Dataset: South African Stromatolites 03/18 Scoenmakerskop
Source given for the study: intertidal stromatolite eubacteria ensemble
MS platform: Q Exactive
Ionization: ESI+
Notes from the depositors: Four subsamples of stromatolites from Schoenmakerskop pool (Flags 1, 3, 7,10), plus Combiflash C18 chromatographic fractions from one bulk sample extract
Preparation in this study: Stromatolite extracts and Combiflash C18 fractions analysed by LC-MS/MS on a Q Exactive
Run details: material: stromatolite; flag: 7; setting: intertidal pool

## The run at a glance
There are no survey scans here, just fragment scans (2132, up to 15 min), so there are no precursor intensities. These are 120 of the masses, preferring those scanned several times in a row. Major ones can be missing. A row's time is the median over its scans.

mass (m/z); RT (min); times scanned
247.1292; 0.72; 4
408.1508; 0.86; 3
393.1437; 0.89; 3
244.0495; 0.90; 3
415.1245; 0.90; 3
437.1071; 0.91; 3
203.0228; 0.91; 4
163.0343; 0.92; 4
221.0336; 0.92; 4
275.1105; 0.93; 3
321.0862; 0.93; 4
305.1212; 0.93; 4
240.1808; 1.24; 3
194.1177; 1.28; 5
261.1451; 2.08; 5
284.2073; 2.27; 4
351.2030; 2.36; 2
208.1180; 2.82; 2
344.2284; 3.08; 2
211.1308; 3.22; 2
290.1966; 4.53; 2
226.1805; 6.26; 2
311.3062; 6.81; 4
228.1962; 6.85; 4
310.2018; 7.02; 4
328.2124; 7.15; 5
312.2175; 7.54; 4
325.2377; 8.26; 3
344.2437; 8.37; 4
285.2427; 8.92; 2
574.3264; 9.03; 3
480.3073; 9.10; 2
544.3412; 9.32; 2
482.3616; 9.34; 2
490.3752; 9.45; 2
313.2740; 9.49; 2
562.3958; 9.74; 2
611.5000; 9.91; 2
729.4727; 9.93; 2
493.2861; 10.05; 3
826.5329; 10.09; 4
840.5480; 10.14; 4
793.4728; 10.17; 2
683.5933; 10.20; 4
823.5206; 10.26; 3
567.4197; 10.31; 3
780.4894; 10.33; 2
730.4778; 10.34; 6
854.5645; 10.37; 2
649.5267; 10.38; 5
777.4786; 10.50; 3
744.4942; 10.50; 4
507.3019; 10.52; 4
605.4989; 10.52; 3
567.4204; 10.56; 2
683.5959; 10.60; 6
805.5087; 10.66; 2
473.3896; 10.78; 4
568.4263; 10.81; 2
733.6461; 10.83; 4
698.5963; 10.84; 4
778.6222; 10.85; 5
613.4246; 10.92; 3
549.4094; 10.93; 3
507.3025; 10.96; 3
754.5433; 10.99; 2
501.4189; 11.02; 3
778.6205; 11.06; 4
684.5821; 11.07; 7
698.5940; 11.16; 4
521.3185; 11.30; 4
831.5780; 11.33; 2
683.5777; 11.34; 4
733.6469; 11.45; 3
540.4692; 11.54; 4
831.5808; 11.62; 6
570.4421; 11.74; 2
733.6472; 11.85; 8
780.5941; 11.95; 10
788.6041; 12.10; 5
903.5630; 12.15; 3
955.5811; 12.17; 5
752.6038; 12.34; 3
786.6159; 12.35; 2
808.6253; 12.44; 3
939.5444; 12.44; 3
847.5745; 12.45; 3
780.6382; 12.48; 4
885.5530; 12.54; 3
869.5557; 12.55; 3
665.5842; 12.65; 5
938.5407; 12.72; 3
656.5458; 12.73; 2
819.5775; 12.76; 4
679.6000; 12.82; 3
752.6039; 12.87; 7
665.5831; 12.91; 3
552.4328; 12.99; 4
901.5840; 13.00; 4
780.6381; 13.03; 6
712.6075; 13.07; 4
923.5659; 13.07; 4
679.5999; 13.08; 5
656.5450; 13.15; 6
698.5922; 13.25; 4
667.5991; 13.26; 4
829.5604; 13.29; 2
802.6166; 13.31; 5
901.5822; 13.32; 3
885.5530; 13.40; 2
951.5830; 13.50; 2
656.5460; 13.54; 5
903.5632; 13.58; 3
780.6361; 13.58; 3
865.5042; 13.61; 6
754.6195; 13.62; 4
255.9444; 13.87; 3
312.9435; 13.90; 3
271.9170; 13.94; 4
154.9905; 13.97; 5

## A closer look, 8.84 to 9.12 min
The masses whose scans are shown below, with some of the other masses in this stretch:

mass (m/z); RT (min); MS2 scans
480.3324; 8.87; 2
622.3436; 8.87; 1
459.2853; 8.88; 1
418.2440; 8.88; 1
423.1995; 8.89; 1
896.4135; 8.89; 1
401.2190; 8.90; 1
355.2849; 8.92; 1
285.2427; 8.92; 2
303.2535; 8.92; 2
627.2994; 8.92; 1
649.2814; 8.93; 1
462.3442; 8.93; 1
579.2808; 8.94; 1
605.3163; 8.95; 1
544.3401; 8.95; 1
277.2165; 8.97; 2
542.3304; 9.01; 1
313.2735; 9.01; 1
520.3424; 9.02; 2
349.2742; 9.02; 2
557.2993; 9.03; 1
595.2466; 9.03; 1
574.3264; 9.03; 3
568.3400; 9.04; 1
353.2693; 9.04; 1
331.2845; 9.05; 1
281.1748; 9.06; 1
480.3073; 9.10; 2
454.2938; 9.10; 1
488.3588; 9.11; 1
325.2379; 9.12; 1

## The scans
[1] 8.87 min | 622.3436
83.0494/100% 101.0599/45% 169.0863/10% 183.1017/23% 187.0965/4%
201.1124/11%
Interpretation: Likely formula C29H48O13 ([M+NH4]+, ion C29H52NO13+). Estimated probability 0.98. Likely class: Carboxylic acids and derivatives.
Peak assignments:
  m/z 83.0494 C5H7O+
  m/z 101.0599 C5H9O2+
  m/z 169.0863 C9H13O3+
  m/z 183.1017 C10H15O3+
  m/z 187.0965 C9H15O4+
  m/z 201.1124 C10H17O4+

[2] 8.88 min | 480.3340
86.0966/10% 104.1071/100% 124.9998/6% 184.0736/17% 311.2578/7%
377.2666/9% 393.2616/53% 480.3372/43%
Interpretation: Low-mass fragments fit 104.1071 C5H14NO+, 86.0966 C5H12N+.

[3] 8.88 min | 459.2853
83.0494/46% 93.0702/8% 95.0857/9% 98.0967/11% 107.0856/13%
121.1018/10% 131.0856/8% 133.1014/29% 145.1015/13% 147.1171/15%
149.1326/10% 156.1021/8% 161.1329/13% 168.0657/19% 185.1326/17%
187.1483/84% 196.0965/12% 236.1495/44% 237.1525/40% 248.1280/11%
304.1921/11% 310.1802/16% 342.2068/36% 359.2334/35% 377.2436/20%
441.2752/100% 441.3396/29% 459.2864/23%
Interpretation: Tentative composition C26H39N2O5+. Estimated probability 0.78.
Peak assignments:
  m/z 83.0494 C5H7O+
  m/z 93.0702 C7H9+
  m/z 95.0857 C7H11+
  m/z 98.0967 C6H12N+
  m/z 107.0856 C8H11+
  m/z 121.1018 C9H13+
  m/z 131.0856 C10H11+
  m/z 133.1014 C10H13+
  m/z 145.1015 C11H13+
  m/z 147.1171 C11H15+
  m/z 149.1326 C11H17+
  m/z 156.1021 C8H14NO2+
  m/z 161.1329 C12H17+
  m/z 168.0657 C8H10NO3+
  m/z 185.1326 C14H17+
  m/z 187.1483 C14H19+
  m/z 196.0965 C10H14NO3+
  m/z 236.1495 C10H22NO5+
  m/z 237.1525 C17H19N+•
  m/z 248.1280 C14H18NO3+
  m/z 304.1921 C18H26NO3+
  m/z 310.1802 C20H24NO2+
  m/z 342.2068 C21H28NO3+
  m/z 359.2334 C21H31N2O3+
  m/z 377.2436 C21H33N2O4+
  m/z 441.2752 C26H37N2O4+
  m/z 459.2864 precursor

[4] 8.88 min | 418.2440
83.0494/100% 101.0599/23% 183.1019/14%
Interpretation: Likely formula C20H32O8 ([M+NH4]+, ion C20H36NO8+). Estimated probability 0.97.
Possible structures for C20H32O8 [M+NH4]+ (probability):
  CCC1CC(=O)OC(CC)CC(=O)OC(CC)CC(=O)OC(CC)CC(=O)O1 (30%)
  (AA-BD)2 cylic, O=C1CCCCC(=O)OCCCCOC(=O)CCCCC(=O)OCCCCO1 (4%)
  not listed (66%)
Peak assignments:
  m/z 83.0494 C5H7O+
  m/z 101.0599 C5H9O2+
  m/z 183.1019 C10H15O3+

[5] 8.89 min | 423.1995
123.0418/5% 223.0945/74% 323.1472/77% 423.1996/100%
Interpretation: Comes out with scan 4, and the two masses fit one molecule, C20H32O8, as [M+NH4]+ there and [M+Na]+ here. That would make the ion C20H32NaO8+.
Peak assignments:
  m/z 123.0418 C5H8NaO2+
  m/z 223.0945 C10H16NaO4+
  m/z 323.1472 C15H24NaO6+
  m/z 423.1996 precursor

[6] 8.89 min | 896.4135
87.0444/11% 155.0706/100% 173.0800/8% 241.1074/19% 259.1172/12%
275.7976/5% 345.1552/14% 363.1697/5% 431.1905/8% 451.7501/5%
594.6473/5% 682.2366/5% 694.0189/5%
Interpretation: Likely formula C40H62O21 ([M+NH4]+, ion C40H66NO21+). Estimated probability 0.89. Likely class: Carboxylic acids and derivatives.
Possible structures for C40H62O21 [M+NH4]+ (probability):
  CC(O)CC(=O)OC(C)CC(=O)OC(C)CC(=O)OC(C)CC(=O)OC(C)CC(=O)OC(C)CC(=O)OC(C)CC(=O)OC(C)CC(=O)OC(C)CC(=O)OC(C)CC(=O)O (54%)
  not listed (46%)
Peak assignments:
  m/z 87.0444 C4H7O2+
  m/z 155.0706 C8H11O3+
  m/z 241.1074 C12H17O5+
  m/z 259.1172 C12H19O6+
  m/z 345.1552 C16H25O8+
  m/z 431.1905 C20H31O10+

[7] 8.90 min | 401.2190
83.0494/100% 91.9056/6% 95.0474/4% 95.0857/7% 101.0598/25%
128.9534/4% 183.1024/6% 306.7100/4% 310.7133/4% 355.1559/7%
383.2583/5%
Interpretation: Elutes with scan 4, and the two masses fit one molecule, C20H32O8, as [M+NH4]+ there and [M+H]+ here. That would make the ion C20H33O8+.
Peak assignments:
  m/z 83.0494 C5H7O+
  m/z 95.0857 C7H11+
  m/z 101.0598 C5H9O2+
  m/z 183.1024 C10H15O3+

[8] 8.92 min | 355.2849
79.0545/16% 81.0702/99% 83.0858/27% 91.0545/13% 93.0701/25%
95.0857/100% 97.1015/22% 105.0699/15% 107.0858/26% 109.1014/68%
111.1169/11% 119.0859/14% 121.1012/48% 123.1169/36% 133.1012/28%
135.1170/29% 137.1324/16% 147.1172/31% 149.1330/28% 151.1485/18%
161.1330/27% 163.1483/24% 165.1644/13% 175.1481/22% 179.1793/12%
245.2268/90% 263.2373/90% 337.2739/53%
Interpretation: Likely formula C21H38O4 ([M+H]+, ion C21H39O4+). Estimated probability 0.95.
Peak assignments:
  m/z 79.0545 C6H7+
  m/z 81.0702 C6H9+
  m/z 83.0858 C6H11+
  m/z 91.0545 C7H7+
  m/z 93.0701 C7H9+
  m/z 95.0857 C7H11+
  m/z 97.1015 C7H13+
  m/z 105.0699 C8H9+
  m/z 107.0858 C8H11+
  m/z 109.1014 C8H13+
  m/z 111.1169 C8H15+
  m/z 119.0859 C9H11+
  m/z 121.1012 C9H13+
  m/z 123.1169 C9H15+
  m/z 133.1012 C10H13+
  m/z 135.1170 C10H15+
  m/z 137.1324 C10H17+
  m/z 147.1172 C11H15+
  m/z 149.1330 C11H17+
  m/z 151.1485 C11H19+
  m/z 161.1330 C12H17+
  m/z 163.1483 C12H19+
  m/z 165.1644 C12H21+
  m/z 175.1481 C13H19+
  m/z 179.1793 C13H23+
  m/z 245.2268 C18H29+
  m/z 263.2373 C18H31O+
  m/z 337.2739 C21H37O3+

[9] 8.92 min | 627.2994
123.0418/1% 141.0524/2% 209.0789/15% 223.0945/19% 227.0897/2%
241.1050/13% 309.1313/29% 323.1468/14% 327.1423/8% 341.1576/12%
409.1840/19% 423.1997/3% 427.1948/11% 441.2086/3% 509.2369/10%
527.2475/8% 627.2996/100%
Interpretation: Appears at about the same time as scan 1, and together they fit one molecule, C29H48O13, as [M+NH4]+ there and [M+Na]+ here. So this ion is probably C29H48NaO13+.
Peak assignments:
  m/z 123.0418 C5H8NaO2+
  m/z 141.0524 C5H10NaO3+
  m/z 209.0789 C9H14NaO4+
  m/z 223.0945 C10H16NaO4+
  m/z 227.0897 C9H16NaO5+
  m/z 241.1050 C10H18NaO5+
  m/z 309.1313 C14H22NaO6+
  m/z 323.1468 C15H24NaO6+
  m/z 327.1423 C14H24NaO7+
  m/z 341.1576 C15H26NaO7+
  m/z 409.1840 C19H30NaO8+
  m/z 423.1997 C20H32NaO8+
  m/z 441.2086 C20H34NaO9+
  m/z 627.2996 precursor

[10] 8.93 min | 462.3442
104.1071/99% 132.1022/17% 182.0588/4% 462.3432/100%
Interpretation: [M+H]+ of C24H47NO7; a weak lead is LDGCC 14:0, CCCCCCCCCCCCCC(=O)OCC(O)COC(OCC[N+](C)(C)C)C(=O)[O-] or something close to it. Estimated probability 0.63.
Peak assignments:
  m/z 104.1071 C5H14NO+
  m/z 132.1022 C6H14NO2+
  m/z 462.3432 precursor

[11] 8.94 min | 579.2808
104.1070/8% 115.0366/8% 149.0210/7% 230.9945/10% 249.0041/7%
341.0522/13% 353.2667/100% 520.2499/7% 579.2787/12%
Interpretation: Likely the lipid SQMG 16:0 (C25H48O11S, [M+Na]+). Estimated probability 0.86.
Peak assignments:
  m/z 115.0366 C3H8NaO3+
  m/z 230.9945 C6H8NaO6S+
  m/z 341.0522 C9H18NaO10S+
  m/z 353.2667 C19H38NaO4+
  m/z 579.2787 precursor

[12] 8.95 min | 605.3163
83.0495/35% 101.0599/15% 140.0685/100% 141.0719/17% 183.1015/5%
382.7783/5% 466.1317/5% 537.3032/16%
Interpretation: Composition C29H49O13+; not identified further. This ion alone may not settle the call. Much of the strong signal is not assigned to this ion.

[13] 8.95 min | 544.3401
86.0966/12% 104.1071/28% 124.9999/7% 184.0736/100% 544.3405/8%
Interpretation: [M+H]+ of LPC 20:4, C28H50NO7P (rule-based lipid annotation).
Peak assignments:
  m/z 86.0966 C5H12N+
  m/z 104.1071 C5H14NO+
  m/z 124.9999 C2H6O4P+
  m/z 184.0736 C5H15NO4P+
  m/z 544.3405 precursor

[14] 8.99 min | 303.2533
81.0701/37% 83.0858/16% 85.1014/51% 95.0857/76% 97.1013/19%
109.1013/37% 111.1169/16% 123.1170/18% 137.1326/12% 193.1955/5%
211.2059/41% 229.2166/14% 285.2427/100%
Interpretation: C17H34O4, [M+H]+: MG 14:0 or an isomer (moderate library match). (monoacylglycerol).
Peak assignments:
  m/z 81.0701 C6H9+
  m/z 83.0858 C6H11+
  m/z 85.1014 C6H13+
  m/z 95.0857 C7H11+
  m/z 97.1013 C7H13+
  m/z 109.1013 C8H13+
  m/z 111.1169 C8H15+
  m/z 123.1170 C9H15+
  m/z 137.1326 C10H17+
  m/z 193.1955 C14H25+
  m/z 211.2059 C14H27O+
  m/z 229.2166 C14H29O2+
  m/z 285.2427 C17H33O3+

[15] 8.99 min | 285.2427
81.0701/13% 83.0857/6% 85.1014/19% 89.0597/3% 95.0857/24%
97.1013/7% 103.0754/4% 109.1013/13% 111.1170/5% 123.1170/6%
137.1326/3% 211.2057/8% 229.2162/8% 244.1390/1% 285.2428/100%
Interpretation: Comes out with scan 14, and together they fit one molecule, C17H34O4, as [M+H]+ there and [M+H-H2O]+ here. So this ion is probably C17H33O3+.
Peak assignments:
  m/z 81.0701 C6H9+
  m/z 83.0857 C6H11+
  m/z 85.1014 C6H13+
  m/z 95.0857 C7H11+
  m/z 97.1013 C7H13+
  m/z 103.0754 C5H11O2+
  m/z 109.1013 C8H13+
  m/z 111.1170 C8H15+
  m/z 123.1170 C9H15+
  m/z 137.1326 C10H17+
  m/z 211.2057 C14H27O+
  m/z 229.2162 C14H29O2+
  m/z 285.2428 precursor

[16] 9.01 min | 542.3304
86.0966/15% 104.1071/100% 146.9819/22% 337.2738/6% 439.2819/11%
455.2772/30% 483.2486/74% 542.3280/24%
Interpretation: Low-mass fragments fit 104.1071 C5H14NO+, 86.0966 C5H12N+.

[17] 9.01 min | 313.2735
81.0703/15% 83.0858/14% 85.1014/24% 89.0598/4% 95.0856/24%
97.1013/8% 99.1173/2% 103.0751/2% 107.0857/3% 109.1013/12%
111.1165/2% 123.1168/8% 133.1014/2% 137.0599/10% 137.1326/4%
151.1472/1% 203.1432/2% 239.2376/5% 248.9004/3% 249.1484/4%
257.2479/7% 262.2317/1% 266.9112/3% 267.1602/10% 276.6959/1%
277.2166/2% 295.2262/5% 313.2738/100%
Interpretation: Likely the lipid MG 16:0 (C19H38O4, [M+H-H2O]+). Estimated probability 0.75.
Peak assignments:
  m/z 81.0703 C6H9+
  m/z 83.0858 C6H11+
  m/z 85.1014 C6H13+
  m/z 95.0856 C7H11+
  m/z 97.1013 C7H13+
  m/z 99.1173 C7H15+
  m/z 103.0751 C5H11O2+
  m/z 107.0857 C8H11+
  m/z 109.1013 C8H13+
  m/z 111.1165 C8H15+
  m/z 123.1168 C9H15+
  m/z 133.1014 C10H13+
  m/z 137.1326 C10H17+
  m/z 239.2376 C16H31O+
  m/z 257.2479 C16H33O2+
  m/z 313.2738 precursor

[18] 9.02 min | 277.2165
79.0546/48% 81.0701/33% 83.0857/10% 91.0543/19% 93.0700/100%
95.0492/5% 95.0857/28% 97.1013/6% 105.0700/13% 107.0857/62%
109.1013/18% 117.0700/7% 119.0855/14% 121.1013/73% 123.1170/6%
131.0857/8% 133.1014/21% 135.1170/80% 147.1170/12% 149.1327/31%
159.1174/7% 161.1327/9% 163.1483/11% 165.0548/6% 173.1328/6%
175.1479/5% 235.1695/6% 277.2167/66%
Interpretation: Composition C18H29O2+; not identified further. Estimated probability 1.00.
Peak assignments:
  m/z 79.0546 C6H7+
  m/z 81.0701 C6H9+
  m/z 83.0857 C6H11+
  m/z 91.0543 C7H7+
  m/z 93.0700 C7H9+
  m/z 95.0492 C6H7O+
  m/z 95.0857 C7H11+
  m/z 97.1013 C7H13+
  m/z 105.0700 C8H9+
  m/z 107.0857 C8H11+
  m/z 109.1013 C8H13+
  m/z 117.0700 C9H9+
  m/z 119.0855 C9H11+
  m/z 121.1013 C9H13+
  m/z 123.1170 C9H15+
  m/z 131.0857 C10H11+
  m/z 133.1014 C10H13+
  m/z 135.1170 C10H15+
  m/z 147.1170 C11H15+
  m/z 149.1327 C11H17+
  m/z 159.1174 C12H15+
  m/z 161.1327 C12H17+
  m/z 163.1483 C12H19+
  m/z 173.1328 C13H17+
  m/z 175.1479 C13H19+
  m/z 235.1695 C15H23O2+
  m/z 277.2167 precursor

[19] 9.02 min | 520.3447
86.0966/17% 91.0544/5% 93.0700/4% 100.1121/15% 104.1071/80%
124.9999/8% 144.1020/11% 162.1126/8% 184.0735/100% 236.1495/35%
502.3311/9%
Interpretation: Low-mass fragments fit 162.1126 C7H16NO3+, 144.1020 C7H14NO2+, 104.1071 C5H14NO+, 100.1121 C6H14N+, 86.0966 C5H12N+.

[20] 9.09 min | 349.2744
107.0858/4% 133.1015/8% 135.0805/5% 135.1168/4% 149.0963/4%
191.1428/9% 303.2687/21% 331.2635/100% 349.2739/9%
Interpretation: Composition C22H37O3+; not identified further. Estimated probability 1.00.
Possible structures for C22H36O3 [M+H]+ (probability):
  CC=Cc1oc(CCCCCCCCCCCCC(=O)O)c(C)c1C (in silico) (6%)
  CCCC=Cc1oc(CCCCCCCCCCC(=O)O)c(C)c1C (6%)
  not listed (88%)
Peak assignments:
  m/z 107.0858 C8H11+
  m/z 133.1015 C10H13+
  m/z 135.0805 C9H11O+
  m/z 135.1168 C10H15+
  m/z 149.0963 C10H13O+
  m/z 191.1428 C13H19O+
  m/z 303.2687 C21H35O+
  m/z 331.2635 C22H35O2+
  m/z 349.2739 precursor

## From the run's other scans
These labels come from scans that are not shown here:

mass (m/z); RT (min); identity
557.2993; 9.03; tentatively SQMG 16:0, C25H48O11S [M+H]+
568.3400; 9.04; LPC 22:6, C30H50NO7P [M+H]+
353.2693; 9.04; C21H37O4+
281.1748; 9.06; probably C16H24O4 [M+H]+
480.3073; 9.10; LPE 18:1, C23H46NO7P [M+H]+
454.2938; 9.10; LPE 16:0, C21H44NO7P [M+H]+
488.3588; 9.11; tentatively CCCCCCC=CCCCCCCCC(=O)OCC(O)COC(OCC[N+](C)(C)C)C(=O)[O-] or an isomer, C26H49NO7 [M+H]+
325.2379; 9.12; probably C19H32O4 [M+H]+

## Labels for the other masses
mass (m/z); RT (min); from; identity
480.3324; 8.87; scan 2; no label
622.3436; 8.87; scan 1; probably C29H48O13 [M+NH4]+
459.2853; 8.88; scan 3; tentatively C26H39N2O5+
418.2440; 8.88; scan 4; probably C20H32O8 [M+NH4]+
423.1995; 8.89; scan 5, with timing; probably [M+Na]+ of the molecule that gives 418.2440 (C20H32O8)
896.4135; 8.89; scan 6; probably C40H62O21 [M+NH4]+
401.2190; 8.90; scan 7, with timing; probably [M+H]+ of the molecule that gives 418.2440 (C20H32O8)
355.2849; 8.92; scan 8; probably C21H38O4 [M+H]+
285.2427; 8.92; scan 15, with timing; probably [M+H-H2O]+ of the molecule that gives 303.2535 (tentatively MG 14:0 or an isomer)
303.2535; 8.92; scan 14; tentatively MG 14:0 or an isomer, C17H34O4 [M+H]+
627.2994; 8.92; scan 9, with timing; probably [M+Na]+ of the molecule that gives 622.3436 (C29H48O13)
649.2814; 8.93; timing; probably [M+2Na-H]+ of the molecule that gives 622.3436 (C29H48O13)
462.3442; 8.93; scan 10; tentatively LDGCC 14:0 or an isomer, C24H47NO7 [M+H]+
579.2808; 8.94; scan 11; likely SQMG 16:0, C25H48O11S [M+Na]+
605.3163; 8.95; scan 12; probably C29H49O13+ (the spectrum may be mixed)
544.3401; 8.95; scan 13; LPC 20:4, C28H50NO7P [M+H]+
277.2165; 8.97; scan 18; C18H29O2+
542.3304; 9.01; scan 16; no label
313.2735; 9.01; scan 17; likely MG 16:0, C19H38O4 [M+H-H2O]+
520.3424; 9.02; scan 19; no label
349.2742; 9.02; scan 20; C22H37O3+
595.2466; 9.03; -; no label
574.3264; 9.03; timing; probably [M+NH4]+ of the molecule that gives 557.2993 (tentatively SQMG 16:0)
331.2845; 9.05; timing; probably [M+H]+ of the molecule that gives 313.2735 (likely MG 16:0)

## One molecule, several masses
- At 8.87 min, 3 masses probably come from one molecule, C29H48O13: 622.3436 [M+NH4]+, 627.2994 [M+Na]+ and 649.2814 [M+2Na-H]+.
- At 8.88 min, 3 masses probably come from one molecule, C20H32O8: 418.2440 [M+NH4]+, 401.2190 [M+H]+ and 423.1995 [M+Na]+.
- At 8.92 min, 2 masses probably come from one molecule, tentatively MG 14:0 or an isomer (C17H34O4): 303.2535 [M+H]+ and 285.2427 [M+H-H2O]+.
- At 9.01 min, 2 masses probably come from one molecule, likely MG 16:0 (C19H38O4): 313.2735 [M+H-H2O]+ and 331.2845 [M+H]+.
- At 9.03 min, 2 masses probably come from one molecule, tentatively SQMG 16:0 (C25H48O11S): 557.2993 [M+H]+ and 574.3264 [M+NH4]+.